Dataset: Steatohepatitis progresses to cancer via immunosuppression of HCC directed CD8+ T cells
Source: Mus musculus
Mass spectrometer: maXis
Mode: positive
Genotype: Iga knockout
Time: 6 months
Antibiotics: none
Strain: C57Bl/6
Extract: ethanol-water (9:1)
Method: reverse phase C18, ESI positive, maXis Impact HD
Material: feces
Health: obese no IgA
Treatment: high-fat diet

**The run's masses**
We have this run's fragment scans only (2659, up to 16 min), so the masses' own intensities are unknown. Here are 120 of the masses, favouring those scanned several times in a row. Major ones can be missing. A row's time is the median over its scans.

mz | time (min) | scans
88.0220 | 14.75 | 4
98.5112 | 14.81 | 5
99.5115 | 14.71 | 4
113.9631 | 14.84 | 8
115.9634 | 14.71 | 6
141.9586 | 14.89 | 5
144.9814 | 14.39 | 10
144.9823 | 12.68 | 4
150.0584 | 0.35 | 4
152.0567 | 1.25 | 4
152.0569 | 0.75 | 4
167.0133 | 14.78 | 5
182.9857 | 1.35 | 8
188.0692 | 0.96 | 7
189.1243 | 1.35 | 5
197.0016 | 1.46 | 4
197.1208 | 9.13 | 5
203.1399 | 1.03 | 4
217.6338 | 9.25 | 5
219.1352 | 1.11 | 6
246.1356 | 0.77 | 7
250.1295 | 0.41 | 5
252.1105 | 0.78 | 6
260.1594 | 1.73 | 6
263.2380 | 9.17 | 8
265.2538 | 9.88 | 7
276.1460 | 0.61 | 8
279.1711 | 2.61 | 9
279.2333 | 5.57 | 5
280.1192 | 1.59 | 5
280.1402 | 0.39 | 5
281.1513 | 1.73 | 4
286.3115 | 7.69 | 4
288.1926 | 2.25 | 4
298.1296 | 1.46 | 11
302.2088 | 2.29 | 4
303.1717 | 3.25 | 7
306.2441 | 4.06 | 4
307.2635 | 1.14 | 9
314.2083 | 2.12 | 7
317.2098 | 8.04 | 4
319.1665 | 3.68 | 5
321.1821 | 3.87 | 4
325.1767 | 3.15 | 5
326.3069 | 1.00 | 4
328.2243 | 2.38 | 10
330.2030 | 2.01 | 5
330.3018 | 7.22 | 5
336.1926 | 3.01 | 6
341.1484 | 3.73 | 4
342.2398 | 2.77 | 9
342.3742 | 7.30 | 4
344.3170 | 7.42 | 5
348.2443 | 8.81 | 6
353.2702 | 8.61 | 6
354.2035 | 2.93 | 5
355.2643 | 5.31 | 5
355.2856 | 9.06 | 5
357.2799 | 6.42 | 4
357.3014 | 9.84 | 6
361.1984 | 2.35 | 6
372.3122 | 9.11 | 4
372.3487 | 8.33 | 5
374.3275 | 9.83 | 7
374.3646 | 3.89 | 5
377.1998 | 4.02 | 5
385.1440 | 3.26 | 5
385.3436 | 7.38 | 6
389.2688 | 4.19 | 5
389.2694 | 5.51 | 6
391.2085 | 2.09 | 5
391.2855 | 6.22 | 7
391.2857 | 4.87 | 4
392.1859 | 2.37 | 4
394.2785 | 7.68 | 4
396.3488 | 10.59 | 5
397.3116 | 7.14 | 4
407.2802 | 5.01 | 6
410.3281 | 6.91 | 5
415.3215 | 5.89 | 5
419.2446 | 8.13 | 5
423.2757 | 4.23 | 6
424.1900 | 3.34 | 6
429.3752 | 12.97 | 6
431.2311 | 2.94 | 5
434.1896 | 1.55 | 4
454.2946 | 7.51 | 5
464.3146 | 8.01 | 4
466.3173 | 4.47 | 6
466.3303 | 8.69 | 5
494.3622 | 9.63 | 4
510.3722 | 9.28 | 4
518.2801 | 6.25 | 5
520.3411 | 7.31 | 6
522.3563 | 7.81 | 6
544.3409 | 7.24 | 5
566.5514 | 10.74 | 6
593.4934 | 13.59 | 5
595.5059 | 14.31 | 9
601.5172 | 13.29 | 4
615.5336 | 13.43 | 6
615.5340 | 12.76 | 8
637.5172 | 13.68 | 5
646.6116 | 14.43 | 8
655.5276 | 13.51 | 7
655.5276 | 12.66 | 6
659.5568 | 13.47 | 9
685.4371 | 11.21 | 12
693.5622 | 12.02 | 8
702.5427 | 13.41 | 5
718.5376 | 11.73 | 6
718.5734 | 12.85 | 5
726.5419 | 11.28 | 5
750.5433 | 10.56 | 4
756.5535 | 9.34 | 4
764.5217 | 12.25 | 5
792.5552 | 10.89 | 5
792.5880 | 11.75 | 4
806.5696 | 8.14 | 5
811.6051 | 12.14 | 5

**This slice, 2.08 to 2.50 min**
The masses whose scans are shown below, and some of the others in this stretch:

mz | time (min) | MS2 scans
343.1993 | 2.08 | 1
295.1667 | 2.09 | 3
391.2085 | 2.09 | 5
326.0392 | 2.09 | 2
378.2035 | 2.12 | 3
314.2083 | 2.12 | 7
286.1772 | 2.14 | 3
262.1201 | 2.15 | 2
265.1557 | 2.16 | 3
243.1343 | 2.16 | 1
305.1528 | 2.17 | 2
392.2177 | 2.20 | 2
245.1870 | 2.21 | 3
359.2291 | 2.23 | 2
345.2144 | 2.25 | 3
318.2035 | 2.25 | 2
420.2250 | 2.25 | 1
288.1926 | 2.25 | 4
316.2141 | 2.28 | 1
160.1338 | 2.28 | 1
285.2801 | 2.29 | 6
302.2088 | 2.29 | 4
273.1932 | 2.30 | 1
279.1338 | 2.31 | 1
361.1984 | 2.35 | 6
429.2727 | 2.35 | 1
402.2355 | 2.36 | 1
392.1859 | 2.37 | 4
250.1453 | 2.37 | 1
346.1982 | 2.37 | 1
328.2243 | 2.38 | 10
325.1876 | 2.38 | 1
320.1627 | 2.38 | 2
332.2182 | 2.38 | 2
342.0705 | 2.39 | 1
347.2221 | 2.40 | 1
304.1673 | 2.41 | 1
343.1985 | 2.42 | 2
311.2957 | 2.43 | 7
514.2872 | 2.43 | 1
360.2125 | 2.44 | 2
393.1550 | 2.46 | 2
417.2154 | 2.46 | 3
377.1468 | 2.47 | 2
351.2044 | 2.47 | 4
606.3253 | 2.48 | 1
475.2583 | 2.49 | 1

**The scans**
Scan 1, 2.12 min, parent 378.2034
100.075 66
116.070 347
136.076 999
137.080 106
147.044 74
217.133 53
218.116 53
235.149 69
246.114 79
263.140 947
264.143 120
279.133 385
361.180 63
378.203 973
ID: [M+H]+ of C19H27N3O5; a weak lead is Val-Tyr-Pro, CC(C)C(N)C(=O)NC(Cc1ccc(O)cc1)C(=O)N1CCCC1C(=O)O or something close to it. (p = 0.52).
Peak formulas, by exact mass: 378.203 C19H28N3O5+ (precursor) | 279.133 C14H19N2O4+ (C5H9NO lost) | 263.140 C14H19N2O3+ (C5H9NO2 lost) | 235.149 C18H19+ | 217.133 C13H17N2O+ (C6H11NO4 lost) | 147.044 C9H7O2+ | 136.076 C8H10NO+ | 116.070 C5H10NO2+
Possible structures for C19H27N3O5 [M+H]+ (probability): Val-Tyr-Pro, CC(C)C(N)C(=O)NC(Cc1ccc(O)cc1)C(=O)N1CCCC1C(=O)O (13%) | NCCCCC(=O)NC(Cc1ccc(O)cc1)C(=O)N1CCCC1C(=O)O (in silico) (11%) | Tyr-Val-Pro, CC(C)C(NC(=O)C(N)Cc1ccc(O)cc1)C(=O)N1CCCC1C(=O)O (7%) | something else (69%)

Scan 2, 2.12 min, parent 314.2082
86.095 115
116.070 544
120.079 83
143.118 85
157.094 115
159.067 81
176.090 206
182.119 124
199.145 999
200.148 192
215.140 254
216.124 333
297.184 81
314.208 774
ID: Composition C15H28N3O4+; not identified further. This scan alone may not settle the call. (p = 0.97).
Peak formulas, by exact mass: 314.208 C15H28N3O4+ (precursor) | 216.124 C10H18NO4+ (C5H10N2 lost) | 215.140 C10H19N2O3+ (C5H9NO lost) | 199.145 C10H19N2O2+ (C5H9NO2 lost) | 143.118 C7H15N2O+ (C8H13NO3 lost) | 116.070 C5H10NO2+ (C10H18N2O2 lost)

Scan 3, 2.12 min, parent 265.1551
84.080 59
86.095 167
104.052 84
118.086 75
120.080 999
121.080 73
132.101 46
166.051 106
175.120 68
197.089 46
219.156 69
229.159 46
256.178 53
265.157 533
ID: By mass alone: 118.086 C5H12NO2+, 84.080 C5H10N+.

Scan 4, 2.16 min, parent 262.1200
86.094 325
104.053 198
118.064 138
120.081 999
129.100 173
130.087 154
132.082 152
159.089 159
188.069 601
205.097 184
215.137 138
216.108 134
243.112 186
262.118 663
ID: Best ion formula, uncertain: C13H16N3O3+.

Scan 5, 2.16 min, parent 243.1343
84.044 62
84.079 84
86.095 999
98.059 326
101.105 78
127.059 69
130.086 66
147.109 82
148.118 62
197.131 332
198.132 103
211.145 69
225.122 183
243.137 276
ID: C11H19N2O4+; most likely C11H18N2O4 as [M+H]+. No structure assigned.

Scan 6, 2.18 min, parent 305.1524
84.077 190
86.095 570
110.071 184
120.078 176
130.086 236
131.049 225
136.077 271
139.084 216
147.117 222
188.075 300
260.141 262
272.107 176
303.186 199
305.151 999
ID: By mass alone: 147.117 C11H15+, 110.071 C5H8N3+.

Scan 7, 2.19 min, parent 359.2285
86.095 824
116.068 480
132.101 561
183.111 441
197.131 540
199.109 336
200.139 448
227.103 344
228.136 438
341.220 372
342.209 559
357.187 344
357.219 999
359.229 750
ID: Composition C16H31N4O5+; not identified further. This scan alone may not settle the call.

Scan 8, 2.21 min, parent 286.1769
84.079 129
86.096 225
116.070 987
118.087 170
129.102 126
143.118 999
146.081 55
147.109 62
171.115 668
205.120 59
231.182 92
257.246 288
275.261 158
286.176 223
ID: C13H24N3O4+; most likely C13H23N3O4 as [M+H]+. No structure assigned. This scan alone may not settle the call. (p = 0.83).
Peak formulas, by exact mass: 286.176 C13H24N3O4+ (precursor) | 146.081 C6H12NO3+ (C7H12N2O lost) | 143.118 C7H15N2O+ (C6H9NO3 lost) | 129.102 C6H13N2O+ (C7H11NO3 lost) | 116.070 C5H10NO2+ (C8H14N2O2 lost) | 86.096 C5H12N+
Possible structures for C13H23N3O4 [M+H]+ (probability): CC(C)CC(N)C(=O)NCC(=O)N1CCCC1C(=O)O (11%) | Ile-Gly-Pro, CCC(C)C(N)C(=O)NCC(=O)N1CCCC1C(=O)O (11%) | Gly-Leu-Pro, CC(C)CC(NC(=O)CN)C(=O)N1CCCC1C(=O)O (11%) | Gly-Ile-Pro, CCC(C)C(NC(=O)CN)C(=O)N1CCCC1C(=O)O (9%) | Ala-Val-Pro, CC(N)C(=O)NC(C(=O)N1CCCC1C(=O)O)C(C)C (5%) | something else (53%)

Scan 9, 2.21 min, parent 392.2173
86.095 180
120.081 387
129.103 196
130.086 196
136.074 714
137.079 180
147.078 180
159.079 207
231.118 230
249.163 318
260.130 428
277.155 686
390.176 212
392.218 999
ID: Best ion formula, uncertain: C20H30N3O5+. This scan alone may not settle the call. (p = 0.58).
Peak formulas, by exact mass: 392.218 C20H30N3O5+ (precursor) | 277.155 C15H21N2O3+ (C5H9NO2 lost) | 260.130 C18H16N2+• | 249.163 C19H21+ | 231.118 C18H15+ | 159.079 C9H9N3+• | 147.078 C8H9N3+• | 130.086 C6H12NO2+ | 129.103 C6H13N2O+ | 120.081 C8H10N+
Possible structures for C20H29N3O5 [M+H]+ (probability): Tyr-Leu-Pro, CC(C)CC(NC(=O)C(N)Cc1ccc(O)cc1)C(=O)N1CCCC1C(=O)O (10%) | Tyr-Ile-Pro, CCC(C)C(NC(=O)C(N)Cc1ccc(O)cc1)C(=O)N1CCCC1C(=O)O (9%) | Leu-Tyr-Pro, CC(C)CC(N)C(=O)NC(Cc1ccc(O)cc1)C(=O)N1CCCC1C(=O)O (7%) | Ile-Tyr-Pro, CCC(C)C(N)C(=O)NC(Cc1ccc(O)cc1)C(=O)N1CCCC1C(=O)O (4%) | something else (70%)

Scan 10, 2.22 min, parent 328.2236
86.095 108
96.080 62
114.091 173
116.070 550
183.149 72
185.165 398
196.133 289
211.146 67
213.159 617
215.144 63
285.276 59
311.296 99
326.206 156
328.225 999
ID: [M+H]+ of C16H29N3O4; a weak lead is Ile-Val-Pro, CCC(C)C(N)C(=O)NC(C(=O)N1CCCC1C(=O)O)C(C)C or something close to it. (p = 0.50).
Peak formulas, by exact mass: 328.225 C16H30N3O4+ (precursor) | 215.144 C15H19O+ | 213.159 C11H21N2O2+ (C5H9NO2 lost) | 196.133 C11H18NO2+ (C5H12N2O2 lost) | 185.165 C10H21N2O+ (C6H9NO3 lost) | 183.149 C10H19N2O+ (C6H11NO3 lost) | 116.070 C5H10NO2+ | 114.091 C6H12NO+ | 86.095 C5H12N+
Possible structures for C16H29N3O4 [M+H]+ (probability): Leu-Val-Pro, CC(C)CC(N)C(=O)NC(C(=O)N1CCCC1C(=O)O)C(C)C (6%) | Ile-Val-Pro, CCC(C)C(N)C(=O)NC(C(=O)N1CCCC1C(=O)O)C(C)C (6%) | something else (88%)

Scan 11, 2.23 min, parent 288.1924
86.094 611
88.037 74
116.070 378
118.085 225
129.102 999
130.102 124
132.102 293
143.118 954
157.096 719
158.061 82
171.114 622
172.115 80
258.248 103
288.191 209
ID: C13H26N3O4+; most likely C13H25N3O4 as [M+H]+. No structure assigned. This scan alone may not settle the call. (p = 0.74).
Peak formulas, by exact mass: 288.191 C13H26N3O4+ (precursor) | 157.096 C7H13N2O2+ (C6H13NO2 lost) | 143.118 C7H15N2O+ (C6H11NO3 lost) | 132.102 C6H14NO2+ (C7H12N2O2 lost) | 129.102 C6H13N2O+ (C7H13NO3 lost) | 116.070 C5H10NO2+ (C8H16N2O2 lost)
Possible structures for C13H25N3O4 [M+H]+ (probability): Gly-Ile-Val, CCC(C)C(NC(=O)CN)C(=O)NC(C(=O)O)C(C)C (12%) | Val-Gly-Ile, CCC(C)C(NC(=O)CNC(=O)C(N)C(C)C)C(=O)O (7%) | Gly-Val-Ile, CCC(C)C(NC(=O)C(NC(=O)CN)C(C)C)C(=O)O (4%) | Ile-Gly-Val, CCC(C)C(N)C(=O)NCC(=O)NC(C(=O)O)C(C)C (3%) | Val-Gly-Leu, CC(C)CC(NC(=O)CNC(=O)C(N)C(C)C)C(=O)O (3%) | something else (71%)

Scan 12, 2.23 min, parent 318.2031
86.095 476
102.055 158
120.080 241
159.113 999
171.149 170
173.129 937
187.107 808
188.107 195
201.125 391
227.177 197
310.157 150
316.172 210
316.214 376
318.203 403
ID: C14H28N3O5+; most likely C14H27N3O5 as [M+H]+. No structure assigned. This scan alone may not settle the call. (p = 0.93).
Peak formulas, by exact mass: 318.203 C14H28N3O5+ (precursor) | 187.107 C8H15N2O3+ (C6H13NO2 lost) | 173.129 C8H17N2O2+ (C6H11NO3 lost) | 171.149 C9H19N2O+ (C5H9NO4 lost) | 159.113 C7H15N2O2+ (C7H13NO3 lost) | 120.080 C8H10N+ | 102.055 C4H8NO2+

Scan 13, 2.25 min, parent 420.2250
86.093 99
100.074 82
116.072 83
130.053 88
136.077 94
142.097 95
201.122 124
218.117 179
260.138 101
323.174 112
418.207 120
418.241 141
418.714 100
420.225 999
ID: Best ion formula, uncertain: C20H30N5O5+. This scan alone may not settle the call.

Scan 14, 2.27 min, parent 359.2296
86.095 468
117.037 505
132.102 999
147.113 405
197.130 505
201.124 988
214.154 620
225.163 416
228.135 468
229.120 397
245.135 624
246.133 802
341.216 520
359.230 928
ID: Best ion formula, uncertain: C16H31N4O5+.

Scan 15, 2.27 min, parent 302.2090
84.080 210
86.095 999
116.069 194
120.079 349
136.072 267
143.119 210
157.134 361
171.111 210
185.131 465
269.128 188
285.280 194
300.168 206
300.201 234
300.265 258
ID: Composition C14H28N3O4+; not identified further. This scan alone may not settle the call. Much of the strong signal is not assigned to this ion.

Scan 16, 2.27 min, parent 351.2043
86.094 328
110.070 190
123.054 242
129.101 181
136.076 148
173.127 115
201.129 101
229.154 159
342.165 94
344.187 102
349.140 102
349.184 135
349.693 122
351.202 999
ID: Composition C17H27N4O4+; not identified further. This scan alone may not settle the call.

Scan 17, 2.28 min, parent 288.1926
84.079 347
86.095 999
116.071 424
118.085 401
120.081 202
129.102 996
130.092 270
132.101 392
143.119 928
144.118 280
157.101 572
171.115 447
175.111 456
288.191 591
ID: Composition C13H26N3O4+; not identified further. This scan alone may not settle the call.

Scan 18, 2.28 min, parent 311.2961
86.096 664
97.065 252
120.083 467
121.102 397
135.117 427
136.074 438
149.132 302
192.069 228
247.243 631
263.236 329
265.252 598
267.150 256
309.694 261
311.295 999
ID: Unknown.

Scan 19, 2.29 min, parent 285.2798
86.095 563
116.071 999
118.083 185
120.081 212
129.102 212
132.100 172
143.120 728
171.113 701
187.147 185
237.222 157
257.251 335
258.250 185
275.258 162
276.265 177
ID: No annotation.

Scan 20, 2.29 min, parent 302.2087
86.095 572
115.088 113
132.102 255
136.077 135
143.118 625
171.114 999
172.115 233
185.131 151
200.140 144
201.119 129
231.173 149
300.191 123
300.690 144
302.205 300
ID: Composition C14H28N3O4+; not identified further. This scan alone may not settle the call.

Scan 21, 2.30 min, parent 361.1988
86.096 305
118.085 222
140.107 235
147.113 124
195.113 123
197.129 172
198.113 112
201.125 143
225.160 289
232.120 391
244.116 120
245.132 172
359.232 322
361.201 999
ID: By mass alone: 147.113 C6H15N2O2+, 140.107 C8H14NO+, 86.096 C5H12N+.

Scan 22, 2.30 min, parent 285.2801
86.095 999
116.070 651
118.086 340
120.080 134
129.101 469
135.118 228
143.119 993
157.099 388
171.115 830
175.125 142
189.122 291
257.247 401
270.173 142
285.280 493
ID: Precursor loses C2H4 to 257.247.

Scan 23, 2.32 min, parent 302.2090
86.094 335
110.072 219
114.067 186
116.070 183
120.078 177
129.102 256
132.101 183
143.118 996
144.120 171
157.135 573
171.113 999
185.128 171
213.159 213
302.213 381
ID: C14H28N3O4+; most likely C14H27N3O4 as [M+H]+. No structure assigned. This scan alone may not settle the call. (p = 0.85).
Peak formulas, by exact mass: 213.159 C11H21N2O2+ (C3H7NO2 lost) | 185.128 C9H17N2O2+ (C5H11NO2 lost) | 171.113 C8H15N2O2+ (C6H13NO2 lost) | 143.118 C7H15N2O+ (C7H13NO3 lost) | 132.101 C6H14NO2+ (C8H14N2O2 lost) | 129.102 C6H13N2O+ (C8H15NO3 lost) | 116.070 C5H10NO2+ (C9H18N2O2 lost) | 114.067 C4H8N3O+ (C10H20O3 lost) | 110.072 C5H8N3+ (C9H20O4 lost)
Possible structures for C14H27N3O4 [M+H]+ (probability): Ala-Leu-Val, CC(C)CC(NC(=O)C(C)N)C(=O)NC(C(=O)O)C(C)C (15%) | Ala-Ile-Val, CCC(C)C(NC(=O)C(C)N)C(=O)NC(C(=O)O)C(C)C (8%) | Ala-Val-Leu, CC(C)CC(NC(=O)C(NC(=O)C(C)N)C(C)C)C(=O)O (3%) | something else (74%)

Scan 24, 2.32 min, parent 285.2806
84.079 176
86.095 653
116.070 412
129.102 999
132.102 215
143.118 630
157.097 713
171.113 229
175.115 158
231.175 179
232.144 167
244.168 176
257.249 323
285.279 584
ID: Precursor loses C2H4 to 257.249.

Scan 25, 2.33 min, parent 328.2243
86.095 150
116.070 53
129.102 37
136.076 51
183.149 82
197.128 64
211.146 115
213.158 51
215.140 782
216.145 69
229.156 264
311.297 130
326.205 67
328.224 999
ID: Composition C16H30N3O4+; not identified further. This scan alone may not settle the call.

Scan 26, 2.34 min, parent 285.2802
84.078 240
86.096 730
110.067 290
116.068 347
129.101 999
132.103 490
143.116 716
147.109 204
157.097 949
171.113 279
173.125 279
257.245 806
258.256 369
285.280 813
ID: Unknown.

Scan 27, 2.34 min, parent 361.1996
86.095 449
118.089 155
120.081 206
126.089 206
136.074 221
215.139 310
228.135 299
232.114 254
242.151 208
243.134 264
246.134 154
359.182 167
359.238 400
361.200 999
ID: By mass alone: 120.081 C8H10N+.

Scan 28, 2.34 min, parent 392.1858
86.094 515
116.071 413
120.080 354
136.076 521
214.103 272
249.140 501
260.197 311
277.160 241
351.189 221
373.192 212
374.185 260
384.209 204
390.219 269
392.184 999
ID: By mass alone: 136.076 C8H10NO+, 120.080 C8H10N+, 116.071 C5H10NO2+.

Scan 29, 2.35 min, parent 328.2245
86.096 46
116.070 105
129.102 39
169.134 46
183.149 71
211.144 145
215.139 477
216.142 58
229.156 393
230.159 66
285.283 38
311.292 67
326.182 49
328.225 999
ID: By mass alone: 169.134 C9H17N2O+, 129.102 C6H13N2O+, 116.070 C5H10NO2+, 86.096 C5H12N+. Tentative formulas, best first: C16H30N3O4+ 0.19.

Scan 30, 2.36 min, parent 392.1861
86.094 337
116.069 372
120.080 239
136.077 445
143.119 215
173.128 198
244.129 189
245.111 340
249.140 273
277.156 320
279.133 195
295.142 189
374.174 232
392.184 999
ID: Precursor loses H2O to 374.174. By mass alone: 120.080 C8H10N+.

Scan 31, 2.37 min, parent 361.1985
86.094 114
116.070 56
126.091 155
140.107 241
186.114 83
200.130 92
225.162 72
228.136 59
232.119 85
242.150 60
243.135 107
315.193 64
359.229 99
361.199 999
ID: By mass alone: 140.107 C8H14NO+, 116.070 C5H10NO2+.

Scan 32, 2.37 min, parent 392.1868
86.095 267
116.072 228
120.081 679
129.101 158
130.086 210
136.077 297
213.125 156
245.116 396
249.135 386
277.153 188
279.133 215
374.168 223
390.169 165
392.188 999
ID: By mass alone: 130.086 C6H12NO2+, 120.081 C8H10N+.

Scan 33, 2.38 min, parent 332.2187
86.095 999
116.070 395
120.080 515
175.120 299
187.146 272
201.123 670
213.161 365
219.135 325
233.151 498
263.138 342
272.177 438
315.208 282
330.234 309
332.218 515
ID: Composition C15H30N3O5+; not identified further. This scan alone may not settle the call.

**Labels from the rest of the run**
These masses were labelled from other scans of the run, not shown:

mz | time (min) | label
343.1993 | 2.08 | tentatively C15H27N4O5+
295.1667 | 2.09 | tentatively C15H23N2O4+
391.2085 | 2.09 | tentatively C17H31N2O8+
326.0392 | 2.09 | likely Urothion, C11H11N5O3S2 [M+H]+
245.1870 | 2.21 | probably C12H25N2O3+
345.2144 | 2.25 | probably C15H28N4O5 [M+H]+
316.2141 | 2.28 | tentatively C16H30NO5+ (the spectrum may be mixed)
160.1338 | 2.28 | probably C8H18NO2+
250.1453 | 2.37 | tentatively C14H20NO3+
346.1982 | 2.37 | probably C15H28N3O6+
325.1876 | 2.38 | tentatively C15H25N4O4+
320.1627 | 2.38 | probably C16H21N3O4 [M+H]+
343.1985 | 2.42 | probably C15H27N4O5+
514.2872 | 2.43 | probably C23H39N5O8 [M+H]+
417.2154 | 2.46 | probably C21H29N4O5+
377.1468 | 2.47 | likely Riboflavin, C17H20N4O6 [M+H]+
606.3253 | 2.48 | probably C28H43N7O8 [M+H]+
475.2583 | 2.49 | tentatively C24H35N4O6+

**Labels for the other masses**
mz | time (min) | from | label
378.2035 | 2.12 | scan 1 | tentatively Val-Tyr-Pro or an isomer, C19H27N3O5 [M+H]+
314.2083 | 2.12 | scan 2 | probably C15H28N3O4+
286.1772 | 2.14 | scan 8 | probably C13H23N3O4 [M+H]+
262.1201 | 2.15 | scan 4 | tentatively C13H16N3O3+
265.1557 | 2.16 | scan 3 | no label
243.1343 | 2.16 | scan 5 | probably C11H18N2O4 [M+H]+
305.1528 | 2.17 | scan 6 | no label
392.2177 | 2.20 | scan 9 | tentatively C20H30N3O5+
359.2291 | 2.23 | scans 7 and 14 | probably C16H31N4O5+
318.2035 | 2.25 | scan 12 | probably C14H27N3O5 [M+H]+
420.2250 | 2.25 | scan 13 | tentatively C20H30N5O5+
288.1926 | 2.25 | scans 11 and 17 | probably C13H25N3O4 [M+H]+
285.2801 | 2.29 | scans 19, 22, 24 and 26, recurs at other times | no label (perhaps background, or a peak's tail)
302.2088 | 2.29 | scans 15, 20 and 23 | probably C14H27N3O4 [M+H]+
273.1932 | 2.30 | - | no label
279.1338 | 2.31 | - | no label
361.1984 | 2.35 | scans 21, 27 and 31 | no label
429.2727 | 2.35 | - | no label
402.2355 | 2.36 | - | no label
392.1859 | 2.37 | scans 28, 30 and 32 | no label
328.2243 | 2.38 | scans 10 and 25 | tentatively Ile-Val-Pro or an isomer, C16H29N3O4 [M+H]+
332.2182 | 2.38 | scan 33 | probably C15H30N3O5+
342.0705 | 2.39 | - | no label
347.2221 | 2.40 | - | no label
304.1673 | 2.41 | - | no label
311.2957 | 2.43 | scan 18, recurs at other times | no label (perhaps background, or a peak's tail)
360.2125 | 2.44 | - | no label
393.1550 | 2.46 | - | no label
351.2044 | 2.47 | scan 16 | probably C17H27N4O4+